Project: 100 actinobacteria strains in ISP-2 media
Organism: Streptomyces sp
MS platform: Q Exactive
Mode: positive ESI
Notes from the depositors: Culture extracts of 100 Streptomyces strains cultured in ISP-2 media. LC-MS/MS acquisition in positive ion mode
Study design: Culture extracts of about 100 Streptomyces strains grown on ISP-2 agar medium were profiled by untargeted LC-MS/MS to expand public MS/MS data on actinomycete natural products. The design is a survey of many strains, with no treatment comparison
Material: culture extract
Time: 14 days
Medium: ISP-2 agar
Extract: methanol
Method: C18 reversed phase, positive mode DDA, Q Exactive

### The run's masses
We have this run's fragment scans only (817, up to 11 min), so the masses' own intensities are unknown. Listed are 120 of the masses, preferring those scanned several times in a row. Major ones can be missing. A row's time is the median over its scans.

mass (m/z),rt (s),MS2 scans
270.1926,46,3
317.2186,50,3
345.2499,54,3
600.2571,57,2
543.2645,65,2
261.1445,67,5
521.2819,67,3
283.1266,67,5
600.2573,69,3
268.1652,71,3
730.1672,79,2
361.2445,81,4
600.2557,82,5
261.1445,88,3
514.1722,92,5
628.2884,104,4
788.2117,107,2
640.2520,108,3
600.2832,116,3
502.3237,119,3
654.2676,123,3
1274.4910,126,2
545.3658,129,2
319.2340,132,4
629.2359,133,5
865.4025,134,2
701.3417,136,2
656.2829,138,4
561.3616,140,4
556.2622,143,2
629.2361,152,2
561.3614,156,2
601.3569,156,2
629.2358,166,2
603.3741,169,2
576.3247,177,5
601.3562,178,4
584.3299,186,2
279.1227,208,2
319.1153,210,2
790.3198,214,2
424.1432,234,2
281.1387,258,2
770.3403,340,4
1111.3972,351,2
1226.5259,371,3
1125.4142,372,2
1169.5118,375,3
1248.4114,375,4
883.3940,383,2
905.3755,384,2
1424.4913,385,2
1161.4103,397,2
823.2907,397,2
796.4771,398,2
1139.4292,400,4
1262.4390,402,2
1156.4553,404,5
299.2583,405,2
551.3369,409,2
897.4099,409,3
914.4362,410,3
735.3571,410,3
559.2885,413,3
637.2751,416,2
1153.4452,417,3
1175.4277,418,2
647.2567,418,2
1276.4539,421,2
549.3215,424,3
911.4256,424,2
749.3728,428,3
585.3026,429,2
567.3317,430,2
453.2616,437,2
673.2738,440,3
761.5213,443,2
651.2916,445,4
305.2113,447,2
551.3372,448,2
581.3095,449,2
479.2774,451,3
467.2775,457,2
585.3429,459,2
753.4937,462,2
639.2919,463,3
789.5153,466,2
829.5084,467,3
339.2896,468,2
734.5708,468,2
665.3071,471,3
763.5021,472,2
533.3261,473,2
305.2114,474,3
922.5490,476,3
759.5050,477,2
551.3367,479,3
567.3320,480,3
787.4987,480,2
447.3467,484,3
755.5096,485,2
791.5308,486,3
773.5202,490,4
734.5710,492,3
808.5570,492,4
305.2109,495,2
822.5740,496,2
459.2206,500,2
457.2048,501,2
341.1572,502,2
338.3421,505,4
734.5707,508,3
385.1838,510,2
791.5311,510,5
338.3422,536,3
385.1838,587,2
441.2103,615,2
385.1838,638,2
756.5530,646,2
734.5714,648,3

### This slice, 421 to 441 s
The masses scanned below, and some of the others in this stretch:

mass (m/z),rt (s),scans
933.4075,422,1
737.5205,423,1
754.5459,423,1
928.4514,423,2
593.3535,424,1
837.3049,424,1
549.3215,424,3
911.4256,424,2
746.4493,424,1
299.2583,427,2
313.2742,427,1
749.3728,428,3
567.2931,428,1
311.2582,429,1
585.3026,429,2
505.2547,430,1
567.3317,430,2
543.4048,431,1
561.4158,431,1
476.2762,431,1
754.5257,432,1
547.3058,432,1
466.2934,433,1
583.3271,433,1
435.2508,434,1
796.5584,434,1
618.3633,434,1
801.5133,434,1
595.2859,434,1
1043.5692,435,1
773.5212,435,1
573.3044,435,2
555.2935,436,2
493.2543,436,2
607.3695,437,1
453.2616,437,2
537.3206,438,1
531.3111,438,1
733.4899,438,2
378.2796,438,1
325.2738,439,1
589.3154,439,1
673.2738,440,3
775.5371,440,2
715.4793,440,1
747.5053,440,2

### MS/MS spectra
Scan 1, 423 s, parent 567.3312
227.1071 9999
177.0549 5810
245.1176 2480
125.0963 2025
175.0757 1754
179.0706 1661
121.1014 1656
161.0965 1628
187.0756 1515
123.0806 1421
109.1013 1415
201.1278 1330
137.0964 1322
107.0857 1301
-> Likely formula C34H46O7 ([M+H]+, ion C34H47O7+). Confidence 0.86.

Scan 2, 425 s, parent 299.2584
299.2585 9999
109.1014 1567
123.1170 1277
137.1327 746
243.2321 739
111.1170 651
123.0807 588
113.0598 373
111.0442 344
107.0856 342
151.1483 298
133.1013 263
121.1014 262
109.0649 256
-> Composition C18H35O3+; not identified further. Confidence 0.98.

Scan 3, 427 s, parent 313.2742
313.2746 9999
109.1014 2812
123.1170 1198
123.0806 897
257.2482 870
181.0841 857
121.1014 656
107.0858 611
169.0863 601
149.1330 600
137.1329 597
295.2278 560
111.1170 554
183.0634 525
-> Composition C19H37O3+; not identified further. Confidence 0.92.

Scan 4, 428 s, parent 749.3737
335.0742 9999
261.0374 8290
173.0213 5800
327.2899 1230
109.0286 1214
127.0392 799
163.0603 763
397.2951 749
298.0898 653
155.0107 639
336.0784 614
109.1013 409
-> Likely LPIM1(17:0/0:0), CCCCCCCCCCCCCCCCC(=O)OCC(O)COP(=O)(O)OC1C(O)C(O)C(O)C(O)C1OC1OC(CO)C(O)C(O)C1O or a close isomer (C32H61O17P, [M+H]+). Confidence 0.73.

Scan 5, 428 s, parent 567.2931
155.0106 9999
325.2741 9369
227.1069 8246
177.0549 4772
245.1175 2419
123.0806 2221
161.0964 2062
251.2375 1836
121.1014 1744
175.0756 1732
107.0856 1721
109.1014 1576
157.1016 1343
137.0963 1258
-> Tentatively the lipid LPI 17:1 (C26H49O12P, [M+H-H2O]+). Confidence 0.58.

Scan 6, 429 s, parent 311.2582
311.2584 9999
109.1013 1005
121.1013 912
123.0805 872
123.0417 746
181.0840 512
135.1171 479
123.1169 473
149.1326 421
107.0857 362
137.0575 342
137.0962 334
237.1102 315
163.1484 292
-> Tentatively the lipid MG 16:1 (C19H36O4, [M+H-H2O]+). Confidence 0.55.

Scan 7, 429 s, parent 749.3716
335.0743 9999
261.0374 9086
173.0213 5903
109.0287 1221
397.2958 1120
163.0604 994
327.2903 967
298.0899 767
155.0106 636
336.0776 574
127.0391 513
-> Likely LPIM1(17:0/0:0), CCCCCCCCCCCCCCCCC(=O)OCC(O)COP(=O)(O)OC1C(O)C(O)C(O)C(O)C1OC1OC(CO)C(O)C(O)C1O or a close isomer (C32H61O17P, [M+H]+). Confidence 0.72.

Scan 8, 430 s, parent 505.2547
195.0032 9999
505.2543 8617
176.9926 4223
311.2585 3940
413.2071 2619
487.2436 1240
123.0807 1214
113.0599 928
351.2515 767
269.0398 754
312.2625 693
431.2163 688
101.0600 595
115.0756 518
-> [M+Na]+ of LPG 16:1, C22H43O9P. Confidence 0.94.

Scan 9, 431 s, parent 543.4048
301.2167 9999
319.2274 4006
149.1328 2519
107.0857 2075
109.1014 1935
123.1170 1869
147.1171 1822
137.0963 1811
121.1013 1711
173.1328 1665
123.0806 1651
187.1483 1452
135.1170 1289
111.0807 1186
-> Composition C34H55O5+; not identified further. Confidence 0.99.

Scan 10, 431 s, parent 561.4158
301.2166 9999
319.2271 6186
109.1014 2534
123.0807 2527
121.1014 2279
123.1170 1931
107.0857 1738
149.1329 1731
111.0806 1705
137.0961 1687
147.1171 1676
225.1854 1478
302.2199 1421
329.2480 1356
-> Composition C34H57O6+; not identified further. Confidence 0.98.

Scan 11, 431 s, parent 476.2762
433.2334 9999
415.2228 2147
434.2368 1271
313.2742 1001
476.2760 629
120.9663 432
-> [M+Na]+ of LPE 16:0, C21H44NO7P; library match, given at the level the spectrum supports. The spectrum gives chain length, not branching or attachment site. (lysophosphatidylethanolamine)

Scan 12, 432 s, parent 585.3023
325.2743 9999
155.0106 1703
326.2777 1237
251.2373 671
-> Tentatively the lipid LPI 17:1 (C26H49O12P, [M+H]+). Confidence 0.70.

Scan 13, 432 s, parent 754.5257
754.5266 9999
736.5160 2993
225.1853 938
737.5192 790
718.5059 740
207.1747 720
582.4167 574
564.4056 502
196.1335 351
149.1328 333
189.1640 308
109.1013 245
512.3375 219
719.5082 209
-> C45H72NO8+ fits the precursor's mass; [M+H]+ of C45H71NO8. Structure not assigned.

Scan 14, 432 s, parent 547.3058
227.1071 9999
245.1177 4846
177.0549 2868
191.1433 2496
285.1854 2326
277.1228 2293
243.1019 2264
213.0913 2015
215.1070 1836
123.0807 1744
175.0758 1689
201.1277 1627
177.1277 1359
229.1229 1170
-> Formula candidates: C34H43O6+, score 0.75.

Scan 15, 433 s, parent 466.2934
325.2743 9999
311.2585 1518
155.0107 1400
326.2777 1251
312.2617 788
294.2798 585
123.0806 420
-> Lipid: LPE 17:1 (C22H44NO7P, [M+H]+).

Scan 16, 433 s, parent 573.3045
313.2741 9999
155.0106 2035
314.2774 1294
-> Probably LPI 16:0, C25H49O12P, as [M+H]+. Confidence 0.89.

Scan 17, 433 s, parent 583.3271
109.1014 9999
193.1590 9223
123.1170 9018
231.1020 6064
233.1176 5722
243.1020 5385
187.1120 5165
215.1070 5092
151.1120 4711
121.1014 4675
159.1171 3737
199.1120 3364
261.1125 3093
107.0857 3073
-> Likely formula C34H46O8 ([M+H]+, ion C34H47O8+). Confidence 0.85.

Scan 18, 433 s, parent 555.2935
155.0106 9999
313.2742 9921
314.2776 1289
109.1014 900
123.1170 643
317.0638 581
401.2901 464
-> Probably LPI 16:0, C25H49O12P, as [M+H-H2O]+. Confidence 0.80.

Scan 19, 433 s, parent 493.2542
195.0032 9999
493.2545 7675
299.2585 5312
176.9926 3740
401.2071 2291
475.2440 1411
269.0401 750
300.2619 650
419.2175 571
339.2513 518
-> [M+Na]+ of LPG 15:0, C21H43O9P. Confidence 0.93.

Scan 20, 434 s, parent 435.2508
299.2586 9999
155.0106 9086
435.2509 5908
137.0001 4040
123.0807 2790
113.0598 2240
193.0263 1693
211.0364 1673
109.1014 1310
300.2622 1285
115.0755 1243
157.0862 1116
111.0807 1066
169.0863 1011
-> Best ion formula, uncertain: C21H40O7P+. Another ion of the same compound would help confirm this. Confidence 0.70.

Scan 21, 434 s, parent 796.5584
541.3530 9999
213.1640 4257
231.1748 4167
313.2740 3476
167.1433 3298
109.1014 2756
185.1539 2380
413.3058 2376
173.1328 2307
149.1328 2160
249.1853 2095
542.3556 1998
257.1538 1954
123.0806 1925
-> Small ions: 173.1328 C13H17+, 167.1433 C11H19O+, 149.1328 C11H17+, 109.1014 C8H13+.

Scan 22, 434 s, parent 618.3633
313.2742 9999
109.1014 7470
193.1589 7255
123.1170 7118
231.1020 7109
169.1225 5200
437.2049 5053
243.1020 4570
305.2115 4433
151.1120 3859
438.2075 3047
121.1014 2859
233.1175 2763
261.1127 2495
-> Composition C34H52NO9+; not identified further. Confidence 1.00.

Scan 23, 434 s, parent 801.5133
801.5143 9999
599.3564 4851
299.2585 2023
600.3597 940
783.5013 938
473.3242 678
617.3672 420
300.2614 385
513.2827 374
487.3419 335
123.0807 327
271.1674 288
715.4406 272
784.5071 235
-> Mass differences fit H2O to 783.5013. Best ion formula, uncertain: C44H74NaO11+. Confidence 0.63.
Structure candidates for C44H74O11 [M+Na]+, most likely first:
  0.20 Oligomycin SC-II, CCC1C=CC=CCC(C)C(O)C(C)(O)C(=O)CC(O)C(C)C(O)C(C)C(O)C(C)C=CC(=O)OC2C(C)C(CC1)OC1(CCC(C)C(CC(C)O)O1)C2C
  0.80 not listed

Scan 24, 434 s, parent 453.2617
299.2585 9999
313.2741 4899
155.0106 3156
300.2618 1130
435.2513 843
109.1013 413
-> Probably LPG 15:0, C21H43O9P, as [M+H-H2O]+. Confidence 0.71.

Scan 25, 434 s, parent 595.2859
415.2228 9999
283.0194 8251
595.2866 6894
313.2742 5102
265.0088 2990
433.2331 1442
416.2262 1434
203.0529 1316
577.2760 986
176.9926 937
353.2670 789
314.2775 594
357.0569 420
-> Elutes with scan 16, and the two masses fit one molecule, C25H49O12P, as [M+H]+ there and [M+Na]+ here. Mass differences fit C6H10O5 to 433.2331, C6H12O6 to 415.2228. Probably LPI 16:0, C25H49O12P, as [M+Na]+. Confidence 0.83.

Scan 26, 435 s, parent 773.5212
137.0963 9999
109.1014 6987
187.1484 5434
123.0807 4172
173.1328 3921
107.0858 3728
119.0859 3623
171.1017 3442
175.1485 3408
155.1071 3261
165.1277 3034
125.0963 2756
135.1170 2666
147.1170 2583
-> Best ion formula, uncertain: C45H73O10+. Confidence 0.90.
Structure candidates for C45H74O11 [M+H-H2O]+, most likely first:
  0.25 oligomycin A, CCC1C=CC=CCC(C)C(O)C(C)(O)C(=O)C(C)C(O)C(C)C(=O)C(C)C(O)C(C)C=CC(=O)OC2C(C)C(CC1)OC1(CCC(C)C(CC(C)O)O1)C2C
  0.75 not listed

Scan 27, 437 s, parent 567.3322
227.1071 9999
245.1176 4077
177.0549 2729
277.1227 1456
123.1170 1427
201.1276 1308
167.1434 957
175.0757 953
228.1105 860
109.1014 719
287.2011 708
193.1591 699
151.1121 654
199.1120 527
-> Best ion formula, uncertain: C34H47O7+. Confidence 0.82.

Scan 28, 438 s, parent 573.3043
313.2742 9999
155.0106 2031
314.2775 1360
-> Probably LPI 16:0, C25H49O12P, as [M+H]+. Confidence 0.89.

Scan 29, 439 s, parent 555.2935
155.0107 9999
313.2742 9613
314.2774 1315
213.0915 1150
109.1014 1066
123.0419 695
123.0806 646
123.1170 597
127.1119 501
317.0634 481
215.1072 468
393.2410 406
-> Probably LPI 16:0, C25H49O12P, as [M+H-H2O]+. This scan alone may not settle the call. Confidence 0.76.

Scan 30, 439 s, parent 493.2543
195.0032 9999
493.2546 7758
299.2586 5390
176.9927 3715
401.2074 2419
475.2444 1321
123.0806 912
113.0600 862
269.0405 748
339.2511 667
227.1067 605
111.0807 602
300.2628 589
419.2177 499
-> Mass differences fit H2O to 475.2444. Probably LPG 15:0, C21H43O9P, as [M+Na]+. Confidence 0.90.

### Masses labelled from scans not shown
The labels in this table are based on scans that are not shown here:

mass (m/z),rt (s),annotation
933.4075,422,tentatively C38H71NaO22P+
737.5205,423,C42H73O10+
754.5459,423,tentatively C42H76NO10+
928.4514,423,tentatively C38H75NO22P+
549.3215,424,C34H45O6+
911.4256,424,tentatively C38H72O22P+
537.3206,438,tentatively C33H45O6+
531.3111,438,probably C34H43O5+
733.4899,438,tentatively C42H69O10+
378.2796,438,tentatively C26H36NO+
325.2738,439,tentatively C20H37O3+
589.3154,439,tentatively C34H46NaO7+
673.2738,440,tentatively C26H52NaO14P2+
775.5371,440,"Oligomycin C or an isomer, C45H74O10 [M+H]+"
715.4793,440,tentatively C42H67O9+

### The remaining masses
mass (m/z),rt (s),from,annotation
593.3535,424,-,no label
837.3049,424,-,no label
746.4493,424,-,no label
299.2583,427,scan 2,C18H35O3+
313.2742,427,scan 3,C19H37O3+
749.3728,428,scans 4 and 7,"likely LPIM1(17:0/0:0) or an isomer, C32H61O17P [M+H]+"
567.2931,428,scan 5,"tentatively LPI 17:1, C26H49O12P [M+H-H2O]+, often an added standard"
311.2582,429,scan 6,"tentatively MG 16:1, C19H36O4 [M+H-H2O]+"
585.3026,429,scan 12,"tentatively LPI 17:1, C26H49O12P [M+H]+, often an added standard"
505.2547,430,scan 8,"LPG 16:1, C22H43O9P [M+Na]+"
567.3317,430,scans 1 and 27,probably C34H46O7 [M+H]+
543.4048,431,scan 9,C34H55O5+
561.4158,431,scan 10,C34H57O6+
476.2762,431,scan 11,"putatively LPE 16:0, C21H44NO7P [M+Na]+"
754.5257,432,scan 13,probably C45H71NO8 [M+H]+
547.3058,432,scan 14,no label
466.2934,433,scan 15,"LPE 17:1, C22H44NO7P [M+H]+"
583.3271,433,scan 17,probably C34H46O8 [M+H]+
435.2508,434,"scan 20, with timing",probably [M+H-2H2O]+ of the molecule that gives 453.2616 (likely LPG 15:0)
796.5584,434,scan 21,no label
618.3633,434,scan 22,C34H52NO9+
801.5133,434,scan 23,tentatively C44H74NaO11+
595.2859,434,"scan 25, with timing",probably [M+Na]+ of the molecule that gives 573.3044 (likely LPI 16:0)
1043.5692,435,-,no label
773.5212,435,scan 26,tentatively C45H73O10+
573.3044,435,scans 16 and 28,"likely LPI 16:0, C25H49O12P [M+H]+"
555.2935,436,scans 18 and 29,"likely LPI 16:0, C25H49O12P [M+H-H2O]+"
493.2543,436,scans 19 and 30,"LPG 15:0, C21H43O9P [M+Na]+"
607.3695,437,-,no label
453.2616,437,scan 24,"likely LPG 15:0, C21H43O9P [M+H-H2O]+"
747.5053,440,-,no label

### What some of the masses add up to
- At 435 s, 2 masses probably come from one molecule, likely LPI 16:0 (C25H49O12P): 573.3044 [M+H]+ and 595.2859 [M+Na]+.
- At 437 s, 2 masses probably come from one molecule, likely LPG 15:0 (C21H43O9P): 453.2616 [M+H-H2O]+ and 435.2508 [M+H-2H2O]+.